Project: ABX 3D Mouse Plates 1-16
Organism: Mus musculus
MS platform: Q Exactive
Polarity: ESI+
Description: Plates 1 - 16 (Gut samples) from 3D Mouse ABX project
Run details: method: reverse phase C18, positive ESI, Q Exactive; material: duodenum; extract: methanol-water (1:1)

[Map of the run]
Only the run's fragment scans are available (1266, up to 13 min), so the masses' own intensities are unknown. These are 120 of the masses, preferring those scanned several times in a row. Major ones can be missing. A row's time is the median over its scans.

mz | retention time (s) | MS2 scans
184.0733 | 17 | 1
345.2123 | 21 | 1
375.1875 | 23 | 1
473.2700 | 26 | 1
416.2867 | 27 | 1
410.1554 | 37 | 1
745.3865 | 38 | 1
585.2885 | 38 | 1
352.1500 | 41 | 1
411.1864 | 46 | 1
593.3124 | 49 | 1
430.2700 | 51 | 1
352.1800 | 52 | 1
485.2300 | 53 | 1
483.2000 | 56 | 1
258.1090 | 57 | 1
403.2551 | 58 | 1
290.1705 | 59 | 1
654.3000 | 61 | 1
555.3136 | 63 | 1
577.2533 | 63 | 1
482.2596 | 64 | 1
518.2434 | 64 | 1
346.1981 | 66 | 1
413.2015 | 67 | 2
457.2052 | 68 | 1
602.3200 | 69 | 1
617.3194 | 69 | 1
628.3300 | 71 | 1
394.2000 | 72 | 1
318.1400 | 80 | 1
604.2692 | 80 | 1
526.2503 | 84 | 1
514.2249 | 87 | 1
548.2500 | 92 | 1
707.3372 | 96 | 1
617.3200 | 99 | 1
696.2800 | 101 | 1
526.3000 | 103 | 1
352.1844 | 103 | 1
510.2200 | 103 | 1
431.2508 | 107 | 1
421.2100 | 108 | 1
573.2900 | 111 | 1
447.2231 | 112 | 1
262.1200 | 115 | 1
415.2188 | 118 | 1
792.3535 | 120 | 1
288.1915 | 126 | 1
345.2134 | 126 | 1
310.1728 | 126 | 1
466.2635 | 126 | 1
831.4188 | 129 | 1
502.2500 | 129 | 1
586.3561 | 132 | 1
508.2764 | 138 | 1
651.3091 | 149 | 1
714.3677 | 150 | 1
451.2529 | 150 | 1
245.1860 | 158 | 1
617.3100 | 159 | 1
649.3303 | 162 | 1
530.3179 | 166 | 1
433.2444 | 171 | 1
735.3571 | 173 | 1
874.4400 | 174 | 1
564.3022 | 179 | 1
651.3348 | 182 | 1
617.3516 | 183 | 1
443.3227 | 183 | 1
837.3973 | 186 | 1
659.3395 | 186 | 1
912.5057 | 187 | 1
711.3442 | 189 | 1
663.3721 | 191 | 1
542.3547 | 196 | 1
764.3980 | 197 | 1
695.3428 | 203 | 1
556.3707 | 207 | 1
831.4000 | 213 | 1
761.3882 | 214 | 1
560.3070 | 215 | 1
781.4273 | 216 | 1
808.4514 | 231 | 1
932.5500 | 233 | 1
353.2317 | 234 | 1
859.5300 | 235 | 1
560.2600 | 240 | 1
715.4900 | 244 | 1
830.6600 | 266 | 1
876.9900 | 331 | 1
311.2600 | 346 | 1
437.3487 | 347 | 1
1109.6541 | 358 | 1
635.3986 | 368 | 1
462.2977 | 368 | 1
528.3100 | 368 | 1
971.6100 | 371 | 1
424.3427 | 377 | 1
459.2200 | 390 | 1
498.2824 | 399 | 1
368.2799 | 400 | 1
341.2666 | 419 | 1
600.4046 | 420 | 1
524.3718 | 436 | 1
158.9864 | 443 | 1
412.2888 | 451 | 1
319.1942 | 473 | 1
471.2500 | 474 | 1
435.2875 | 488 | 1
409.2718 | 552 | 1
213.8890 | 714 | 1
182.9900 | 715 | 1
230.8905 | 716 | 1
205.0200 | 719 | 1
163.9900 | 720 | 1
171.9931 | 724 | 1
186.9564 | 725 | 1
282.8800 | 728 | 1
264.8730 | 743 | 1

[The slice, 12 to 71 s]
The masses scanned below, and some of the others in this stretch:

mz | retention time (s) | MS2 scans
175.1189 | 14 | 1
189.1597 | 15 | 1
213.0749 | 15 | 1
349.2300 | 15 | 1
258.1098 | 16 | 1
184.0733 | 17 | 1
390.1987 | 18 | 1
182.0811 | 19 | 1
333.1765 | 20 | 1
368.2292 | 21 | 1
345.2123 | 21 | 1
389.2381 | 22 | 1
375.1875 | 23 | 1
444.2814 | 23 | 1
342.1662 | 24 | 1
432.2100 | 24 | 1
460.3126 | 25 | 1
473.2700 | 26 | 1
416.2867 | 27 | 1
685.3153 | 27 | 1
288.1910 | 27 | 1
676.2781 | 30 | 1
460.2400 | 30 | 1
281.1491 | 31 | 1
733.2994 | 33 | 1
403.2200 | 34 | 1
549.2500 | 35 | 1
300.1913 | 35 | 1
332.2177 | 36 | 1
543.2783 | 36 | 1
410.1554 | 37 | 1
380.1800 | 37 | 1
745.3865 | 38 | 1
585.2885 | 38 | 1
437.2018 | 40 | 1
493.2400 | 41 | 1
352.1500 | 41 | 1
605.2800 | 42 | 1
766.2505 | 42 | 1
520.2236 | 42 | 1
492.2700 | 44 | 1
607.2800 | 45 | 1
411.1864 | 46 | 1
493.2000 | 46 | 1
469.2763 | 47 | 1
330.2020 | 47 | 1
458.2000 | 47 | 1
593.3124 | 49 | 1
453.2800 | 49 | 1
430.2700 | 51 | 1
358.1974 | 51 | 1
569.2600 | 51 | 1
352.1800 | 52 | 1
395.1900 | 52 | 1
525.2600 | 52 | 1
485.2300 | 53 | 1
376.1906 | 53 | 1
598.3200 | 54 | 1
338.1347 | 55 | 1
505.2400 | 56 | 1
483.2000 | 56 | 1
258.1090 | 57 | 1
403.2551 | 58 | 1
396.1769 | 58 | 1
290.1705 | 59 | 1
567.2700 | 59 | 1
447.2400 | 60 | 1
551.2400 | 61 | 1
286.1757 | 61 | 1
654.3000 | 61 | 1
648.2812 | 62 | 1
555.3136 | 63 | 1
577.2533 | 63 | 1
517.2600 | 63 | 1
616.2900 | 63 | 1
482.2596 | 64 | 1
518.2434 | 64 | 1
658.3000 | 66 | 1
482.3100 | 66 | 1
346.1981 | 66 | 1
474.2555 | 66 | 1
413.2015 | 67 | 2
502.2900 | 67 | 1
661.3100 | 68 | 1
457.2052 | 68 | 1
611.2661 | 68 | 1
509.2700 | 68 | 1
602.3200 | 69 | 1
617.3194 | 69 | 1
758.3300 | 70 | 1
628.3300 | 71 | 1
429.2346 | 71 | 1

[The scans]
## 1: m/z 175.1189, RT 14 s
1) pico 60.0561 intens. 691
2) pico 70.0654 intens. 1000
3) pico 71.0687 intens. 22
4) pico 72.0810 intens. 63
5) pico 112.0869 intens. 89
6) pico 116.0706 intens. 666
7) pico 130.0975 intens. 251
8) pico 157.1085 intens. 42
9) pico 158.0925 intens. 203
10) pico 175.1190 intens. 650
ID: Neutral formula C6H14N4O2 ([M+H]+); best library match Arginine, SMILES N=C(N)NCCCC(N)C(=O)O.
Fragment ions: 70.0654 C4H8N+ | 72.0810 C4H10N+ | 112.0869 C5H10N3+ | 116.0706 C5H10NO2+ | 130.0975 C5H12N3O+ | 157.1085 C6H13N4O+ | 158.0925 C6H12N3O2+ | 175.1190 precursor

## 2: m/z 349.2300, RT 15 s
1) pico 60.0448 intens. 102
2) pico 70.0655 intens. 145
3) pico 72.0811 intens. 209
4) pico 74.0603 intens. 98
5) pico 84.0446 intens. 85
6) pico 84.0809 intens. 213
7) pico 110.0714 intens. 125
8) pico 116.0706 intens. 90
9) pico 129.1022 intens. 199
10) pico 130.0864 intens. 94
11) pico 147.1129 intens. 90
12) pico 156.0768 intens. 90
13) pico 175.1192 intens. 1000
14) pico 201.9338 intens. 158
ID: Comes out with scan 1, and the two masses fit one molecule, C6H14N4O2, as [M+H]+ there and [2M+H]+ here. So this ion is probably C12H29N8O4+.
Fragment ions: 60.0448 C2H6NO+ | 70.0655 C4H8N+ | 72.0811 C4H10N+ | 74.0603 C3H8NO+ | 84.0446 C4H6NO+ | 84.0809 C5H10N+ | 110.0714 C5H8N3+ | 116.0706 C5H10NO2+ | 130.0864 C6H12NO2+ | 147.1129 C6H15N2O2+ | 156.0768 C6H10N3O2+ | 175.1192 C6H15N4O2+

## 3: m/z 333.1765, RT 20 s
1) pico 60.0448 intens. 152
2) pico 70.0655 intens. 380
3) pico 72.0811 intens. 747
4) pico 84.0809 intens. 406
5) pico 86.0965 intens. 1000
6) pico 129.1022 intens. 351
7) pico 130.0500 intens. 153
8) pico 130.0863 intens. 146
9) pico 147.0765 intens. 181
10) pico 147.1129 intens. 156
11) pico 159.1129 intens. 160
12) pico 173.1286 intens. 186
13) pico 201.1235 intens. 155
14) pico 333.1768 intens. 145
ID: Likely formula C13H24N4O6 ([M+H]+, ion C13H25N4O6+). (p = 0.97).
Fragment ions: 60.0448 C2H6NO+ | 70.0655 C4H8N+ | 72.0811 C4H10N+ | 84.0809 C5H10N+ | 86.0965 C5H12N+ | 130.0500 C5H8NO3+ | 130.0863 C6H12NO2+ | 147.0765 C5H11N2O3+ | 147.1129 C6H15N2O2+ | 159.1129 C7H15N2O2+ | 173.1286 C8H17N2O2+ | 201.1235 C9H17N2O3+ | 333.1768 precursor

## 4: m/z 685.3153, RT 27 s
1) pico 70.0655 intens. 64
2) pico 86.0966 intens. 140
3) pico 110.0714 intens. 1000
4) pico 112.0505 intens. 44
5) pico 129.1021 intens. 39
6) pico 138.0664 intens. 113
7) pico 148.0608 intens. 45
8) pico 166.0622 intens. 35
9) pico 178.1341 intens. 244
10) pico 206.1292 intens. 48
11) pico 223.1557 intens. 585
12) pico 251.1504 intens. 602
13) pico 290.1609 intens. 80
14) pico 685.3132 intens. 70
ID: Ion formula C28H45N8O12+; adduct and structure open. (p = 0.97).
Fragment ions: 70.0655 C4H8N+ | 86.0966 C5H12N+ | 110.0714 C5H8N3+ | 112.0505 C4H6N3O+ | 138.0664 C6H8N3O+ | 148.0608 C5H10NO4+ | 178.1341 C10H16N3+ | 206.1292 C11H16N3O+ | 223.1557 C11H19N4O+ | 251.1504 C12H19N4O2+ | 685.3132 precursor

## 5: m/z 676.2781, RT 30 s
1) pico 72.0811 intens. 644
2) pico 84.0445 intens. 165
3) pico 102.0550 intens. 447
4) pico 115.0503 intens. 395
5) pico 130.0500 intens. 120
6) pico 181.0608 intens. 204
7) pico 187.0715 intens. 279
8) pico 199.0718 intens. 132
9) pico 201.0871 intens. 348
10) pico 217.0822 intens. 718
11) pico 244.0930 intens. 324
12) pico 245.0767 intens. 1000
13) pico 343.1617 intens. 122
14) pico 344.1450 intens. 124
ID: Likely formula C26H41N7O14 ([M+H]+, ion C26H42N7O14+). (p = 0.99).
Ranked candidates for C26H41N7O14 [M+H]+: CC(NC(=O)C(CCC(=O)O)NC(=O)CNC(=O)CNC(=O)C(NC(=O)C(CCC(=O)O)NC(=O)C(N)CC(=O)O)C(C)C)C(=O)O (in silico), p=15% | other, p=85%
Fragment ions: 72.0811 C4H10N+ | 84.0445 C4H6NO+ | 102.0550 C4H8NO2+ | 115.0503 C4H7N2O2+ | 130.0500 C5H8NO3+ | 181.0608 C8H9N2O3+ | 187.0715 C7H11N2O4+ | 199.0718 C8H11N2O4+ | 201.0871 C8H13N2O4+ | 217.0822 C8H13N2O5+ | 244.0930 C9H14N3O5+ | 245.0767 C9H13N2O6+

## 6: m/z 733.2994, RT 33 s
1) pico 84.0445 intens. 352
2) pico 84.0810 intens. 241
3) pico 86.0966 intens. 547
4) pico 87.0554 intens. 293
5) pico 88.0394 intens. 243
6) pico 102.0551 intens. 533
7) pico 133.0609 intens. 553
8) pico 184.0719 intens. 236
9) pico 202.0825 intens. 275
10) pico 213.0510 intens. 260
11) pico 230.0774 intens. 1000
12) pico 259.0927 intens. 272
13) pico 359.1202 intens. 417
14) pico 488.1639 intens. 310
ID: Likely formula C28H44N8O15 ([M+H]+, ion C28H45N8O15+). (p = 0.94).
Fragment ions: 84.0445 C4H6NO+ | 84.0810 C5H10N+ | 86.0966 C5H12N+ | 87.0554 C3H7N2O+ | 88.0394 C3H6NO2+ | 102.0551 C4H8NO2+ | 133.0609 C4H9N2O3+ | 184.0719 C7H10N3O3+ | 202.0825 C7H12N3O4+ | 213.0510 C8H9N2O5+ | 230.0774 C8H12N3O5+ | 259.0927 C10H15N2O6+ | 488.1639 C18H26N5O11+

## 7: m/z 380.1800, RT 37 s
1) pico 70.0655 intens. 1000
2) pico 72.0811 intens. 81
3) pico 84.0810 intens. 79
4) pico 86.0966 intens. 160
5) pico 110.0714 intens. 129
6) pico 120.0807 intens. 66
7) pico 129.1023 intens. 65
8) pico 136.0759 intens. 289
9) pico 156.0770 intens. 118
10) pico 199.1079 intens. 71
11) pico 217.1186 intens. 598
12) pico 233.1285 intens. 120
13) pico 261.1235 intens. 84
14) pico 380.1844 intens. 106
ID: Likely formula C18H25N3O6 ([M+H]+, ion C18H26N3O6+). (p = 0.98).
Ranked candidates for C18H25N3O6 [M+H]+: Tyr-Pro-Thr, CC(O)C(NC(=O)C1CCCN1C(=O)C(N)Cc1ccc(O)cc1)C(=O)O, p=49% | Thr-Pro-Tyr, CC(O)C(N)C(=O)N1CCCC1C(=O)NC(Cc1ccc(O)cc1)C(=O)O, p=4% | other, p=47%
Fragment ions: 70.0655 C4H8N+ | 72.0811 C4H10N+ | 84.0810 C5H10N+ | 86.0966 C5H12N+ | 110.0714 C5H8N3+ | 120.0807 C8H10N+ | 136.0759 C8H10NO+ | 156.0770 C6H10N3O2+ | 199.1079 C9H15N2O3+ | 217.1186 C9H17N2O4+ | 233.1285 C13H17N2O2+ | 261.1235 C14H17N2O3+ | 380.1844 precursor

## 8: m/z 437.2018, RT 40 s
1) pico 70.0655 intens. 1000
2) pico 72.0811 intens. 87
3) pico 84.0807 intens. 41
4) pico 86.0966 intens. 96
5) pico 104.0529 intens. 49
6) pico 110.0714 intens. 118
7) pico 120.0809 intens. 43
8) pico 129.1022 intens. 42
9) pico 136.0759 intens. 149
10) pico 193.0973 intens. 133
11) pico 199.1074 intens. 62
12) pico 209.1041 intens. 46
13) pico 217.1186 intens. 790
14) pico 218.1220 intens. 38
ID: Likely formula C20H28N4O7 ([M+H]+, ion C20H29N4O7+). (p = 0.97).
Ranked candidates for C20H28N4O7 [M+H]+: CC(O)C(NC(=O)C1CCCN1C(=O)C(Cc1ccc(O)cc1)NC(=O)CN)C(=O)O (in silico), p=19% | other, p=81%
Fragment ions: 70.0655 C4H8N+ | 72.0811 C4H10N+ | 84.0807 C5H10N+ | 86.0966 C5H12N+ | 110.0714 C5H8N3+ | 120.0809 C8H10N+ | 136.0759 C8H10NO+ | 193.0973 C10H13N2O2+ | 199.1074 C9H15N2O3+ | 209.1041 C9H13N4O2+ | 217.1186 C9H17N2O4+

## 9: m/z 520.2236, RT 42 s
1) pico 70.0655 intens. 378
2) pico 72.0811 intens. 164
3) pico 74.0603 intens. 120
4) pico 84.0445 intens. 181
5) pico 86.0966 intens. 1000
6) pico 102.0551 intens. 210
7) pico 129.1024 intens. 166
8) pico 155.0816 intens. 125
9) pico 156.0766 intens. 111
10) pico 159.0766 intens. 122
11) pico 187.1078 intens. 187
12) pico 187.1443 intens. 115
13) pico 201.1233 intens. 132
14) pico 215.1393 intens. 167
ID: Low-mass fragments fit 159.0766 C6H11N2O3+, 156.0766 C6H10N3O2+, 155.0816 C7H11N2O2+, 102.0551 C4H8NO2+, 86.0966 C5H12N+, 84.0445 C4H6NO+, 74.0603 C3H8NO+, 72.0811 C4H10N+, 70.0655 C4H8N+. Possible markers: 86.0966 (leucine or isoleucine immonium), 84.0445 (glutamate or glutamine fragment), 70.0655 (proline immonium).

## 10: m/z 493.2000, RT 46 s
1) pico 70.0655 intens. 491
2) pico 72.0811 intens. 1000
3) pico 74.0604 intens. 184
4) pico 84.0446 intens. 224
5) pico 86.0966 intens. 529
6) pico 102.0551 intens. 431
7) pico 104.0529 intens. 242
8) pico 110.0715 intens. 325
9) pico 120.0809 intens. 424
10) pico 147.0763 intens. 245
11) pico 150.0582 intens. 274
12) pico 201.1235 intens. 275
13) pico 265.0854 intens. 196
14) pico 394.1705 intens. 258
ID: Low-mass fragments fit 147.0763 C5H11N2O3+, 120.0809 C8H10N+, 110.0715 C5H8N3+, 102.0551 C4H8NO2+, 86.0966 C5H12N+, 84.0446 C4H6NO+, 74.0604 C3H8NO+, 72.0811 C4H10N+, 70.0655 C4H8N+. Possible markers: 120.0809 (phenylalanine immonium), 110.0715 (histidine immonium), 86.0966 (leucine or isoleucine immonium). Candidate ion formulas, none certain: C24H33N2O7S+, score 0.46.

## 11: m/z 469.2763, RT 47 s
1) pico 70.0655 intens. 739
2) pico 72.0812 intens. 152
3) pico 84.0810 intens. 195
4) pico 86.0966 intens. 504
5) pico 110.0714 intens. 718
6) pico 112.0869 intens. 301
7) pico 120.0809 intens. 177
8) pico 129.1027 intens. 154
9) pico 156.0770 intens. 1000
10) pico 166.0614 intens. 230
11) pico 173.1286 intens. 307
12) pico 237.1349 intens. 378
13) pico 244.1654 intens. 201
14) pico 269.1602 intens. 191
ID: Best ion formula, uncertain: C19H38N6NaO6+. This ion alone may not settle the call. (p = 0.65).
Fragment ions: 70.0655 C4H8N+ | 72.0812 C4H10N+ | 84.0810 C5H10N+ | 86.0966 C5H12N+ | 110.0714 C5H8N3+ | 112.0869 C5H10N3+ | 120.0809 C8H10N+ | 156.0770 C6H10N3O2+ | 166.0614 C7H8N3O2+ | 173.1286 C8H17N2O2+ | 237.1349 C11H17N4O2+ | 244.1654 C11H22N3O3+

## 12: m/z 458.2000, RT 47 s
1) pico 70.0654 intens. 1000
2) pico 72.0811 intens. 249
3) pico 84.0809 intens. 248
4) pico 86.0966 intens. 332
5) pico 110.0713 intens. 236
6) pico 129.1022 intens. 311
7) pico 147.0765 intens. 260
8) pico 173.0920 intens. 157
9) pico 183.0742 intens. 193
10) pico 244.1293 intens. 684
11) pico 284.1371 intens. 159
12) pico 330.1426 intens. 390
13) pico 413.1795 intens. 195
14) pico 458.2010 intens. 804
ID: Likely formula C20H29N5O6 ([M+Na]+, ion C20H29N5NaO6+). (p = 0.92). Likely class: Polypeptides.
Fragment ions: 70.0654 C4H8N+ | 72.0811 C4H10N+ | 84.0809 C5H10N+ | 86.0966 C5H12N+ | 110.0713 C5H8N3+ | 147.0765 C5H11N2O3+ | 173.0920 C7H13N2O3+ | 183.0742 C6H12N2NaO3+ | 244.1293 C10H18N3O4+ | 284.1371 C14H19N3NaO2+ | 413.1795 C19H26N4NaO5+ | 458.2010 precursor

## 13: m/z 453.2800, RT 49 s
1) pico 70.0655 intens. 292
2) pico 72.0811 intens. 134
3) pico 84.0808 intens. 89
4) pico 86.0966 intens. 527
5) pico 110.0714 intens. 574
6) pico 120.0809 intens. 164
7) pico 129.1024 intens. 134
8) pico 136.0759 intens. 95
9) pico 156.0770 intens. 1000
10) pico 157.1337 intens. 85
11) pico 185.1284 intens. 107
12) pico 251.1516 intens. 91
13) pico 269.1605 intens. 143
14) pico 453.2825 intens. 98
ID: Low-mass fragments fit 157.1337 C8H17N2O+, 156.0770 C6H10N3O2+, 136.0759 C8H10NO+, 120.0809 C8H10N+, 110.0714 C5H8N3+, 86.0966 C5H12N+, 84.0808 C5H10N+, 72.0811 C4H10N+, 70.0655 C4H8N+. Possible markers: 120.0809 (phenylalanine immonium), 110.0714 (histidine immonium), 86.0966 (leucine or isoleucine immonium).

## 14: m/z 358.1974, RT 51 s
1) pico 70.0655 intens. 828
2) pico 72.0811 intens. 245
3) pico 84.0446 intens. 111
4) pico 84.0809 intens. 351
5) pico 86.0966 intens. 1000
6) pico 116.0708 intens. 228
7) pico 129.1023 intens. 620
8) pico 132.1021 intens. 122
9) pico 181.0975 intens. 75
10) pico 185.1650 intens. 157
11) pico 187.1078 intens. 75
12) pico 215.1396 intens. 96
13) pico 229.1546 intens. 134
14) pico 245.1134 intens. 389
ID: Likely formula C16H27N3O6 ([M+H]+, ion C16H28N3O6+). (p = 0.95). Likely class: Carboxylic acids and derivatives.
Ranked candidates for C16H27N3O6 [M+H]+: Pro-Glu-Ile, CCC(C)C(NC(=O)C(CCC(=O)O)NC(=O)C1CCCN1)C(=O)O, p=12% | Glu-Ile-Pro, CCC(C)C(NC(=O)C(N)CCC(=O)O)C(=O)N1CCCC1C(=O)O, p=3% | other, p=85%
Fragment ions: 70.0655 C4H8N+ | 72.0811 C4H10N+ | 84.0446 C4H6NO+ | 84.0809 C5H10N+ | 86.0966 C5H12N+ | 116.0708 C5H10NO2+ | 132.1021 C6H14NO2+ | 181.0975 C9H13N2O2+ | 185.1650 C10H21N2O+ | 187.1078 C8H15N2O3+ | 215.1396 C10H19N2O3+ | 229.1546 C11H21N2O3+ | 245.1134 C10H17N2O5+

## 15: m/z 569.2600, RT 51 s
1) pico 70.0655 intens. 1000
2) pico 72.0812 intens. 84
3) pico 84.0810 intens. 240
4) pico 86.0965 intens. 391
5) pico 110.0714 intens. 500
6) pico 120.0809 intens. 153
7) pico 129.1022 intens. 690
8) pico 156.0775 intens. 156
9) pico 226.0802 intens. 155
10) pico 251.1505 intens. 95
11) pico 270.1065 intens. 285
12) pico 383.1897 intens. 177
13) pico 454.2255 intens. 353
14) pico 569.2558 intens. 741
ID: Low-mass fragments fit 120.0809 C8H10N+, 110.0714 C5H8N3+, 86.0965 C5H12N+, 84.0810 C5H10N+, 72.0812 C4H10N+, 70.0655 C4H8N+. Possible markers: 120.0809 (phenylalanine immonium), 110.0714 (histidine immonium), 86.0965 (leucine or isoleucine immonium).

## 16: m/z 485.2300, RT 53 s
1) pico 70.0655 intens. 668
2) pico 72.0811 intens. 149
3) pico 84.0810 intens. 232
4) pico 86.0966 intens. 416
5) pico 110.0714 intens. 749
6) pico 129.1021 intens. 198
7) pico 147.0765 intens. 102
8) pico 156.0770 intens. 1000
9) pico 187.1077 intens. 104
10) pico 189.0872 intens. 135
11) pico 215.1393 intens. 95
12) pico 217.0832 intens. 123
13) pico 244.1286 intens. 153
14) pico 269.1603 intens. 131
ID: Low-mass fragments fit 156.0770 C6H10N3O2+, 147.0765 C5H11N2O3+, 110.0714 C5H8N3+, 86.0966 C5H12N+, 84.0810 C5H10N+, 72.0811 C4H10N+, 70.0655 C4H8N+. Possible markers: 110.0714 (histidine immonium), 86.0966 (leucine or isoleucine immonium), 84.0810 (lysine or pipecolate immonium).

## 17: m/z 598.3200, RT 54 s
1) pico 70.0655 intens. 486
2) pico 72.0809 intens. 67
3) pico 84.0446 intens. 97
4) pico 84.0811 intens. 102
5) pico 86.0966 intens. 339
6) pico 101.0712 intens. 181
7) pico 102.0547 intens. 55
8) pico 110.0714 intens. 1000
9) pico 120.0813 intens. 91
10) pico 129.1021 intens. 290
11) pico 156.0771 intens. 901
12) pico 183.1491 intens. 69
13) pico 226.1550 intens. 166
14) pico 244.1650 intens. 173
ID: Likely formula C26H43N7O9 ([M+H]+, ion C26H44N7O9+). (p = 0.96).
Fragment ions: 70.0655 C4H8N+ | 72.0809 C4H10N+ | 84.0446 C4H6NO+ | 84.0811 C5H10N+ | 86.0966 C5H12N+ | 101.0712 C4H9N2O+ | 102.0547 C4H8NO2+ | 110.0714 C5H8N3+ | 120.0813 C8H10N+ | 156.0771 C6H10N3O2+ | 183.1491 C10H19N2O+ | 226.1550 C11H20N3O2+ | 244.1650 C11H22N3O3+

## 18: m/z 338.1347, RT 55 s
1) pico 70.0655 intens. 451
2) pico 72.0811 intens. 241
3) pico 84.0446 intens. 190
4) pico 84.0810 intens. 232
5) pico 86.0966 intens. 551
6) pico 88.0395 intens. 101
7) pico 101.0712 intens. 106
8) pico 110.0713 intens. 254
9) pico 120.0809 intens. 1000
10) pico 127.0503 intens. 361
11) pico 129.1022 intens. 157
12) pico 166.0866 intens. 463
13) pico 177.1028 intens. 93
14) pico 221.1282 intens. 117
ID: [M+H]+ of C15H19N3O6; probably Gly-Asp-Phe, NCC(=O)NC(CC(=O)O)C(=O)NC(Cc1ccccc1)C(=O)O or a near isomer. (p = 0.72).
Fragment ions: 70.0655 C4H8N+ | 72.0811 C4H10N+ | 84.0446 C4H6NO+ | 84.0810 C5H10N+ | 86.0966 C5H12N+ | 88.0395 C3H6NO2+ | 101.0712 C4H9N2O+ | 110.0713 C5H8N3+ | 120.0809 C8H10N+ | 127.0503 C5H7N2O2+ | 166.0866 C9H12NO2+ | 177.1028 C10H13N2O+ | 221.1282 C12H17N2O2+

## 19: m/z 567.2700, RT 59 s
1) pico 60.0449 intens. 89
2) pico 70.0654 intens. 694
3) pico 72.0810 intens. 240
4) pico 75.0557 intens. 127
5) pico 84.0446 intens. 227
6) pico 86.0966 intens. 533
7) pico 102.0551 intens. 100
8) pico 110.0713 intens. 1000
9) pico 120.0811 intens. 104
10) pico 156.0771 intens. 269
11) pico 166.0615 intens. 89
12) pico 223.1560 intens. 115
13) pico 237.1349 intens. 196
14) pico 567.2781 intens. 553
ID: Low-mass fragments fit 120.0811 C8H10N+, 110.0713 C5H8N3+, 102.0551 C4H8NO2+, 86.0966 C5H12N+, 84.0446 C4H6NO+, 75.0557 C2H7N2O+, 72.0810 C4H10N+, 70.0654 C4H8N+, 60.0449 C2H6NO+. Possible markers: 110.0713 (histidine immonium), 86.0966 (leucine or isoleucine immonium), 84.0446 (glutamate or glutamine fragment).

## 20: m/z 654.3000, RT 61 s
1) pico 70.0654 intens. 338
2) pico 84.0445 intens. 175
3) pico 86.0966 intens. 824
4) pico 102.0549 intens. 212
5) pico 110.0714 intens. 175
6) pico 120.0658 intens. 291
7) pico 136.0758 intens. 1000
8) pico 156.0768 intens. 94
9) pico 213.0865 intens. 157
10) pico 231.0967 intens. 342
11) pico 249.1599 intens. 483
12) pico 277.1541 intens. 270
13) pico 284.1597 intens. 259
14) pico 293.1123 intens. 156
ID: Likely formula C29H43N5O12 ([M+H]+, ion C29H44N5O12+). (p = 0.98). Likely class: Polypeptides.
Ranked candidates for C29H43N5O12 [M+H]+: CC(C)CC(N)C(=O)NC(Cc1ccc(O)cc1)C(=O)NC(CCC(=O)O)C(=O)NC(CCC(=O)O)C(=O)NC(C(=O)O)C(C)O (in silico), p=16% | other, p=84%
Fragment ions: 70.0654 C4H8N+ | 84.0445 C4H6NO+ | 86.0966 C5H12N+ | 102.0549 C4H8NO2+ | 110.0714 C5H8N3+ | 120.0658 C4H10NO3+ | 136.0758 C8H10NO+ | 156.0768 C6H10N3O2+ | 213.0865 C9H13N2O4+ | 249.1599 C14H21N2O2+ | 277.1541 C15H21N2O3+ | 284.1597 C13H22N3O4+

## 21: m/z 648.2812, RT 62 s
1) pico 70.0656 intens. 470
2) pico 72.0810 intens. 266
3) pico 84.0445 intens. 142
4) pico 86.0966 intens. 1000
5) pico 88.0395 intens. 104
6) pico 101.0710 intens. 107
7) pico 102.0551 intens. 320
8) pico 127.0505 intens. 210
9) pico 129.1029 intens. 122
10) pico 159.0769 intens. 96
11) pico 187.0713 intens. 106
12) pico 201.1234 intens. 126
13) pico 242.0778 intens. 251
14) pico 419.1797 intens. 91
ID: Low-mass fragments fit 159.0769 C6H11N2O3+, 127.0505 C5H7N2O2+, 102.0551 C4H8NO2+, 101.0710 C4H9N2O+, 88.0395 C3H6NO2+, 86.0966 C5H12N+, 84.0445 C4H6NO+, 72.0810 C4H10N+, 70.0656 C4H8N+. Possible markers: 86.0966 (leucine or isoleucine immonium), 70.0656 (proline immonium).

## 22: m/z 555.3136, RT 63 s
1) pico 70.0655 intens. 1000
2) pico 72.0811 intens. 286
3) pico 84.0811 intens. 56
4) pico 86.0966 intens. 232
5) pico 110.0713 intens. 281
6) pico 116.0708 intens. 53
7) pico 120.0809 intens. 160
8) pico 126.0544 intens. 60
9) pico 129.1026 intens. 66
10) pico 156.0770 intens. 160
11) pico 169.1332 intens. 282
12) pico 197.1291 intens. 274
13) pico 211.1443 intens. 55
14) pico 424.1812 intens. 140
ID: Best ion formula, uncertain: C25H43N6O8+. (p = 0.52).
Fragment ions: 70.0655 C4H8N+ | 72.0811 C4H10N+ | 84.0811 C5H10N+ | 86.0966 C5H12N+ | 110.0713 C5H8N3+ | 116.0708 C5H10NO2+ | 120.0809 C8H10N+ | 126.0544 C6H8NO2+ | 156.0770 C6H10N3O2+ | 169.1332 C9H17N2O+ | 197.1291 C10H17N2O2+ | 211.1443 C11H19N2O2+ | 424.1812 C18H26N5O7+

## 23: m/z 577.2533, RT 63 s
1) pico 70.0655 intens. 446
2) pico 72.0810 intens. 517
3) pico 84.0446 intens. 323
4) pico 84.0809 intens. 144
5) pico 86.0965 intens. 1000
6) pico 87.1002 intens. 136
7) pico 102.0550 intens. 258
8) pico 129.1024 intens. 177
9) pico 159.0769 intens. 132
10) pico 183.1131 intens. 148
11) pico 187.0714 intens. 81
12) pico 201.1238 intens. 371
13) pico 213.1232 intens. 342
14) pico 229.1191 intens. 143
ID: Low-mass fragments fit 159.0769 C6H11N2O3+, 102.0550 C4H8NO2+, 86.0965 C5H12N+, 84.0809 C5H10N+, 84.0446 C4H6NO+, 72.0810 C4H10N+, 70.0655 C4H8N+. Possible markers: 86.0965 (leucine or isoleucine immonium), 84.0446 (glutamate or glutamine fragment), 70.0655 (proline immonium).

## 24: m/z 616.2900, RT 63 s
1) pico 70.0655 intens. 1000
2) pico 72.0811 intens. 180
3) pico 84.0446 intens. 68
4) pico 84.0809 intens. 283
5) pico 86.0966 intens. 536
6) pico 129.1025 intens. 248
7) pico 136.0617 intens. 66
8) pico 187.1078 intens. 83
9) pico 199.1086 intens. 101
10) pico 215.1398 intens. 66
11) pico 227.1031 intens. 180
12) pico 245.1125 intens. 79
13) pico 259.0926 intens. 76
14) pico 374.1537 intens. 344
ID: Low-mass fragments fit 136.0617 C5H6N5+, 86.0966 C5H12N+, 84.0809 C5H10N+, 84.0446 C4H6NO+, 72.0811 C4H10N+, 70.0655 C4H8N+. Possible markers: 86.0966 (leucine or isoleucine immonium), 84.0809 (lysine or pipecolate immonium), 70.0655 (proline immonium).

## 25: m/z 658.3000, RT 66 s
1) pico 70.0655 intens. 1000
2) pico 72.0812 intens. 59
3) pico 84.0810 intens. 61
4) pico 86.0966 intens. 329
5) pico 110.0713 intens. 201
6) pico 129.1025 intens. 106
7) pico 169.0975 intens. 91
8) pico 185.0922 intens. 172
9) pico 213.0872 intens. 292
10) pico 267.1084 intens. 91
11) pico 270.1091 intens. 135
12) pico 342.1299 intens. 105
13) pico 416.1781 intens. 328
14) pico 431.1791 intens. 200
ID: [M+H]+ of C27H43N7O12; a weak lead is CC(C)CC(NC(=O)C(N)CCC(=O)O)C(=O)N1CCCC1C(=O)NC(CC(=O)O)C(=O)NCC(=O)NC(CCC(N)=O)C(=O)O or something close to it. (p = 0.52). Likely class: Polypeptides.
Ranked candidates for C27H43N7O12 [M+H]+: CC(C)CC(NC(=O)C(N)CCC(=O)O)C(=O)N1CCCC1C(=O)NC(CC(=O)O)C(=O)NCC(=O)NC(CCC(N)=O)C(=O)O, p=38% | CCC(C)C(NC(=O)C(N)CCC(=O)O)C(=O)N1CCCC1C(=O)NC(CC(=O)O)C(=O)NCC(=O)NC(CCC(N)=O)C(=O)O (in silico), p=7% | other, p=55%
Fragment ions: 70.0655 C4H8N+ | 72.0812 C4H10N+ | 84.0810 C5H10N+ | 86.0966 C5H12N+ | 110.0713 C5H8N3+ | 169.0975 C8H13N2O2+ | 185.0922 C8H13N2O3+ | 213.0872 C9H13N2O4+

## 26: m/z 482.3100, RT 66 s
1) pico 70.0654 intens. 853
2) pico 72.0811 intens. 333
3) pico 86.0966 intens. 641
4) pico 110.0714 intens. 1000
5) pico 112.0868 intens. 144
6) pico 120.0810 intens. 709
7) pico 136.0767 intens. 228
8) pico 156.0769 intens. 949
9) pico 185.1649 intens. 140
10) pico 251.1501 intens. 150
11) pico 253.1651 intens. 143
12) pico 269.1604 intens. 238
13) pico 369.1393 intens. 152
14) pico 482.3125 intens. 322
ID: Low-mass fragments fit 156.0769 C6H10N3O2+, 120.0810 C8H10N+, 112.0868 C5H10N3+, 110.0714 C5H8N3+, 86.0966 C5H12N+, 72.0811 C4H10N+, 70.0654 C4H8N+. Possible markers: 120.0810 (phenylalanine immonium), 110.0714 (histidine immonium), 86.0966 (leucine or isoleucine immonium).

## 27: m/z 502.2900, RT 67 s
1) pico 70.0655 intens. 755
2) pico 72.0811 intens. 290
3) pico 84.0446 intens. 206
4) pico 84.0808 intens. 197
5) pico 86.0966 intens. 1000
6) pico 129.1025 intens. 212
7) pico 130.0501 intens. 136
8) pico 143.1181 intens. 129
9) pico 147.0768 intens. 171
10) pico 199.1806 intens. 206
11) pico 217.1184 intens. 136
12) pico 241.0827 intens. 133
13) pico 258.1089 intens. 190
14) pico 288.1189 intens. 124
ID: Low-mass fragments fit 147.0768 C5H11N2O3+, 143.1181 C7H15N2O+, 130.0501 C5H8NO3+, 86.0966 C5H12N+, 84.0808 C5H10N+, 84.0446 C4H6NO+, 72.0811 C4H10N+, 70.0655 C4H8N+. Possible markers: 84.0808 (lysine or pipecolate immonium), 84.0446 (glutamate or glutamine fragment), 70.0655 (proline immonium).

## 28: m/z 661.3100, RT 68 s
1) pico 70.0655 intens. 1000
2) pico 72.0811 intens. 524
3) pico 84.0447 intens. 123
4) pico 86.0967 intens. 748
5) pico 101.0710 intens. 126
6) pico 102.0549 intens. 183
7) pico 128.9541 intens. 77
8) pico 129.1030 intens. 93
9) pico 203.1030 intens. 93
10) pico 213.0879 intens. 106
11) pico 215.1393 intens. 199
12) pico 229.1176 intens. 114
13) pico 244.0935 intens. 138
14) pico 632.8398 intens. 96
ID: Low-mass fragments fit 102.0549 C4H8NO2+, 101.0710 C4H9N2O+, 86.0967 C5H12N+, 84.0447 C4H6NO+, 72.0811 C4H10N+, 70.0655 C4H8N+. Possible markers: 86.0967 (leucine or isoleucine immonium), 70.0655 (proline immonium). Candidate ion formulas, none certain: C35H46N2NaO9+, score 0.17.

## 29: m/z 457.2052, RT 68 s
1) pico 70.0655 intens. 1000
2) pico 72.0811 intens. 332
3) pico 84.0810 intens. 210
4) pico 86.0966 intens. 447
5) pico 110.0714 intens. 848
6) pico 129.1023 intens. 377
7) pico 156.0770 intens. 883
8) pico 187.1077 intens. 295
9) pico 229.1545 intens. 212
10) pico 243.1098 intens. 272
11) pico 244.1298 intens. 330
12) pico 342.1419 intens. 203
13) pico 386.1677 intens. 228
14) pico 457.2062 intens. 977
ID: Likely formula C21H30N4O6 ([M+Na]+, ion C21H30N4NaO6+). (p = 0.88).
Ranked candidates for C21H30N4O6 [M+Na]+: CC(NC(=O)C1CCCN1C(=O)C(NC(=O)C(N)Cc1ccccc1)C(C)O)C(=O)O (in silico), p=8% | CC(NC(=O)C1CCCN1C(=O)C(Cc1ccccc1)NC(=O)C(N)C(C)O)C(=O)O (in silico), p=5% | other, p=87%
Fragment ions: 70.0655 C4H8N+ | 72.0811 C4H10N+ | 84.0810 C5H10N+ | 86.0966 C5H12N+ | 110.0714 C5H8N3+ | 156.0770 C6H10N3O2+ | 187.1077 C8H15N2O3+ | 229.1545 C11H21N2O3+ | 244.1298 C10H18N3O4+ | 342.1419 C16H21N3NaO4+ | 386.1677 C18H25N3NaO5+ | 457.2062 precursor

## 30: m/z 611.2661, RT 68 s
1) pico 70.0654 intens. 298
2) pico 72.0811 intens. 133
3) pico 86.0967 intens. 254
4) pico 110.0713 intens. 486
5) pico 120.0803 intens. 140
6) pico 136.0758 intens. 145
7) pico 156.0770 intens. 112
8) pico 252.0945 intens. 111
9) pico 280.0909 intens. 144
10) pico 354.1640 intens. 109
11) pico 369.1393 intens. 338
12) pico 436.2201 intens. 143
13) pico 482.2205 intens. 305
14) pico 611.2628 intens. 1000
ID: Likely formula C24H40N6O11 ([M+Na]+, ion C24H40N6NaO11+). (p = 0.93).
Fragment ions: 70.0654 C4H8N+ | 72.0811 C4H10N+ | 86.0967 C5H12N+ | 110.0713 C5H8N3+ | 120.0803 C8H10N+ | 136.0758 C8H10NO+ | 156.0770 C6H10N3O2+ | 252.0945 C6H14N5O6+ | 280.0909 C10H15N3NaO5+ | 354.1640 C14H25N3NaO6+ | 611.2628 precursor

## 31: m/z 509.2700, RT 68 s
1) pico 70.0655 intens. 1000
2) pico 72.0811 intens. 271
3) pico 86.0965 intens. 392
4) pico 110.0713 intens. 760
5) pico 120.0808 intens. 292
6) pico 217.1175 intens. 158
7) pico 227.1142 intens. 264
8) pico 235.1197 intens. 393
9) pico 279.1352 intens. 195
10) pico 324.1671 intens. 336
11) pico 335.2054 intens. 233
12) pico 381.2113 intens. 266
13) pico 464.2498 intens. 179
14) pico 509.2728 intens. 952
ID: Likely formula C23H36N6O7 ([M+H]+, ion C23H37N6O7+). A better scan would help confirm this. (p = 0.82).
Ranked candidates for C23H36N6O7 [M+H]+: CCC(C)C(NC(=O)C1CCCN1)C(=O)NC(CCC(=O)O)C(=O)NC(Cc1cn(C)cn1)C(=O)O (in silico), p=13% | CC(C)CC(NC(=O)C1CCCN1)C(=O)NC(CCC(=O)O)C(=O)NC(Cc1cn(C)cn1)C(=O)O (in silico), p=4% | other, p=83%
Fragment ions: 70.0655 C4H8N+ | 72.0811 C4H10N+ | 86.0965 C5H12N+ | 110.0713 C5H8N3+ | 120.0808 C8H10N+ | 227.1142 C9H15N4O3+ | 235.1197 C11H15N4O2+ | 324.1671 C14H22N5O4+ | 381.2113 C13H29N6O7+ | 464.2498 C22H34N5O6+ | 509.2728 precursor

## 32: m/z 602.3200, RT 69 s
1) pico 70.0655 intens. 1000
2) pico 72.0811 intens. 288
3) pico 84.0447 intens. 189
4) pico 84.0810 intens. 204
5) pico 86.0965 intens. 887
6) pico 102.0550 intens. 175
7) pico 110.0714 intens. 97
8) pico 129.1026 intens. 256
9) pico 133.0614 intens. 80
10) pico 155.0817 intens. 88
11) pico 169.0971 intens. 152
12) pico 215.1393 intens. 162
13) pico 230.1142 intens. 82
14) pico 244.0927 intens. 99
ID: Low-mass fragments fit 155.0817 C7H11N2O2+, 110.0714 C5H8N3+, 102.0550 C4H8NO2+, 86.0965 C5H12N+, 84.0810 C5H10N+, 84.0447 C4H6NO+, 72.0811 C4H10N+, 70.0655 C4H8N+. Possible markers: 86.0965 (leucine or isoleucine immonium), 84.0810 (lysine or pipecolate immonium), 84.0447 (glutamate or glutamine fragment).

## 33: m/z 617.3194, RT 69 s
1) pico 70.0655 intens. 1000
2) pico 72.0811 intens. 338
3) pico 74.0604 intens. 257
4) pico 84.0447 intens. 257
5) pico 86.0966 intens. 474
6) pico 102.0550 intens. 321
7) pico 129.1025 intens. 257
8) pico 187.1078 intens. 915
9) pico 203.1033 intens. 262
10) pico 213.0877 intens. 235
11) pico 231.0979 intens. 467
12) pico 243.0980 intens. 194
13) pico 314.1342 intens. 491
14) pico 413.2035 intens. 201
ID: Low-mass fragments fit 102.0550 C4H8NO2+, 86.0966 C5H12N+, 84.0447 C4H6NO+, 74.0604 C3H8NO+, 72.0811 C4H10N+, 70.0655 C4H8N+. Possible markers: 86.0966 (leucine or isoleucine immonium), 84.0447 (glutamate or glutamine fragment), 70.0655 (proline immonium).

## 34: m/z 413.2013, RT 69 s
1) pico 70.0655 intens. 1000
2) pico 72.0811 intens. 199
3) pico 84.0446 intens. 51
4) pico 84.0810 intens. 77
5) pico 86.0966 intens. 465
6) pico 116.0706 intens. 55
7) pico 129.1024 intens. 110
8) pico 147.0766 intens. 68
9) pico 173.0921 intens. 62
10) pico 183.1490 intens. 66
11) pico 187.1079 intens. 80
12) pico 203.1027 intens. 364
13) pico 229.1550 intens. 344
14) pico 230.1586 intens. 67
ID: Low-mass fragments fit 173.0921 C7H13N2O3+, 147.0766 C5H11N2O3+, 116.0706 C5H10NO2+, 86.0966 C5H12N+, 84.0810 C5H10N+, 84.0446 C4H6NO+, 72.0811 C4H10N+, 70.0655 C4H8N+. Possible markers: 86.0966 (leucine or isoleucine immonium), 70.0655 (proline immonium).

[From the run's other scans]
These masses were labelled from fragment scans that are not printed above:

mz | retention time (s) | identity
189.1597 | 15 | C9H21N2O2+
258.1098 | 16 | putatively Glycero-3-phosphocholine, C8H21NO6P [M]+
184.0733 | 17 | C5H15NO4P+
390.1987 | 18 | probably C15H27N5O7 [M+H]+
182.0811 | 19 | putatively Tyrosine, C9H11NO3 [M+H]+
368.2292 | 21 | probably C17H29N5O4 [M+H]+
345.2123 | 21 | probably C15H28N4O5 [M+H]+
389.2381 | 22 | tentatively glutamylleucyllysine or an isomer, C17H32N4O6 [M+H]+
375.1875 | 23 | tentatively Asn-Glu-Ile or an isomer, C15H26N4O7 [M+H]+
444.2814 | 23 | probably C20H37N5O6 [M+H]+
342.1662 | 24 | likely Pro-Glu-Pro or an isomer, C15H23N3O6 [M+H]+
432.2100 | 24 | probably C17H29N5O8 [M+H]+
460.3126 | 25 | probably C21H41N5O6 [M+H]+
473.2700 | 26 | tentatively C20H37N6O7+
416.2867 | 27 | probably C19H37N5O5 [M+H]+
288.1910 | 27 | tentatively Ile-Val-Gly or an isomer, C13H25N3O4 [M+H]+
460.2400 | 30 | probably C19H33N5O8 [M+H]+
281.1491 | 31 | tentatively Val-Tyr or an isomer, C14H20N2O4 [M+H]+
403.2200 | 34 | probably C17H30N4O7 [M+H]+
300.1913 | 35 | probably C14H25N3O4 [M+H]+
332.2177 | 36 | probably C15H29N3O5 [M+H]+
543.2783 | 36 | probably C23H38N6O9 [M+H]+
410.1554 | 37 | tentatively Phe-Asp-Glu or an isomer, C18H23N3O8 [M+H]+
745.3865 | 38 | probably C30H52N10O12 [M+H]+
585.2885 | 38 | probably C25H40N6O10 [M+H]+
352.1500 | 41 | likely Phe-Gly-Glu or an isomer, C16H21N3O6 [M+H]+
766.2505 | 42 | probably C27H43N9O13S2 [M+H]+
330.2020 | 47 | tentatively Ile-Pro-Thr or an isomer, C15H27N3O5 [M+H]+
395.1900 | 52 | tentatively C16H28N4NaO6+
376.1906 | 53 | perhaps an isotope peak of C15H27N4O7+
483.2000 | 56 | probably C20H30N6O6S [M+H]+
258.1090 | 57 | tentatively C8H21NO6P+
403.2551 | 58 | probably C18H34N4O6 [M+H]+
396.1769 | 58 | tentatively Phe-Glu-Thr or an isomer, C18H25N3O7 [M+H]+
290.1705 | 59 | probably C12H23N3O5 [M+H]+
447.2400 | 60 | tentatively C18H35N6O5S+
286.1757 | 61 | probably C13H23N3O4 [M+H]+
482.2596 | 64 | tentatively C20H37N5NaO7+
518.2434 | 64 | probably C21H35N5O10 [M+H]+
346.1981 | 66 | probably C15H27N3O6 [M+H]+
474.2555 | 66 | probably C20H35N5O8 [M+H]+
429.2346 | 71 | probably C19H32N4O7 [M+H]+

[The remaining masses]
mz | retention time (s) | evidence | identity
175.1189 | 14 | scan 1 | putatively Arginine, C6H14N4O2 [M+H]+
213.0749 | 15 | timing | probably [M+K]+ of the molecule that gives 175.1189 (putatively Arginine)
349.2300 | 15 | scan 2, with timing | probably [2M+H]+ of the molecule that gives 175.1189 (putatively Arginine)
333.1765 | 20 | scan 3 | probably C13H24N4O6 [M+H]+
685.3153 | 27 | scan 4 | C28H45N8O12+
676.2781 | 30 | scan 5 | probably C26H41N7O14 [M+H]+
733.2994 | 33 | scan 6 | probably C28H44N8O15 [M+H]+
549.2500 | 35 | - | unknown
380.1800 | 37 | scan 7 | probably C18H25N3O6 [M+H]+
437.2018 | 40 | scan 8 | probably C20H28N4O7 [M+H]+
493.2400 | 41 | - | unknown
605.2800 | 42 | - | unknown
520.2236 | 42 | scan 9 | unknown
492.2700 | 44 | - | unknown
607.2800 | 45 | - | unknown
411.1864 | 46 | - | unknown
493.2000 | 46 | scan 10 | unknown
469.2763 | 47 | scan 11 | tentatively C19H38N6NaO6+
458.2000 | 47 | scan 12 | probably C20H29N5O6 [M+Na]+
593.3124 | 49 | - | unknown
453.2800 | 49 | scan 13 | unknown
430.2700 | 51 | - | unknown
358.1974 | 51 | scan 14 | probably C16H27N3O6 [M+H]+
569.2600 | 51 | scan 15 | unknown
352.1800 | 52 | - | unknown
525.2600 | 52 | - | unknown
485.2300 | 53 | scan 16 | unknown
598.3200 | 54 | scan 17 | probably C26H43N7O9 [M+H]+
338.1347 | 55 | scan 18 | likely Gly-Asp-Phe or an isomer, C15H19N3O6 [M+H]+
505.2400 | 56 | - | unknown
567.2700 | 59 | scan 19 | unknown
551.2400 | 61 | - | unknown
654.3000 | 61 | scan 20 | probably C29H43N5O12 [M+H]+
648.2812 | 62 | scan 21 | unknown
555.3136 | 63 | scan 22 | tentatively C25H43N6O8+
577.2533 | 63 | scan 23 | unknown
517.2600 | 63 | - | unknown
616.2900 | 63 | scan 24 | unknown
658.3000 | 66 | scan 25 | tentatively CC(C)CC(NC(=O)C(N)CCC(=O)O)C(=O)N1CCCC1C(=O)NC(CC(=O)O)C(=O)NCC(=O)NC(CCC(N)=O)C(=O)O or an isomer, C27H43N7O12 [M+H]+
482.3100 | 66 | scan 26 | unknown
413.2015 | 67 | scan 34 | unknown
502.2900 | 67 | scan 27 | unknown
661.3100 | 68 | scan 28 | unknown
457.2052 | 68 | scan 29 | probably C21H30N4O6 [M+Na]+
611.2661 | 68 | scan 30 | probably C24H40N6O11 [M+Na]+
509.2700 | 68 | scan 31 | probably C23H36N6O7 [M+H]+
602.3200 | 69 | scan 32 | unknown
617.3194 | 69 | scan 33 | unknown
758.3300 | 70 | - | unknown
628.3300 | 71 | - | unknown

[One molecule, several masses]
- At 14 s, 3 masses probably come from one molecule, putatively Arginine (C6H14N4O2): 175.1189 [M+H]+, 213.0749 [M+K]+ and 349.2300 [2M+H]+.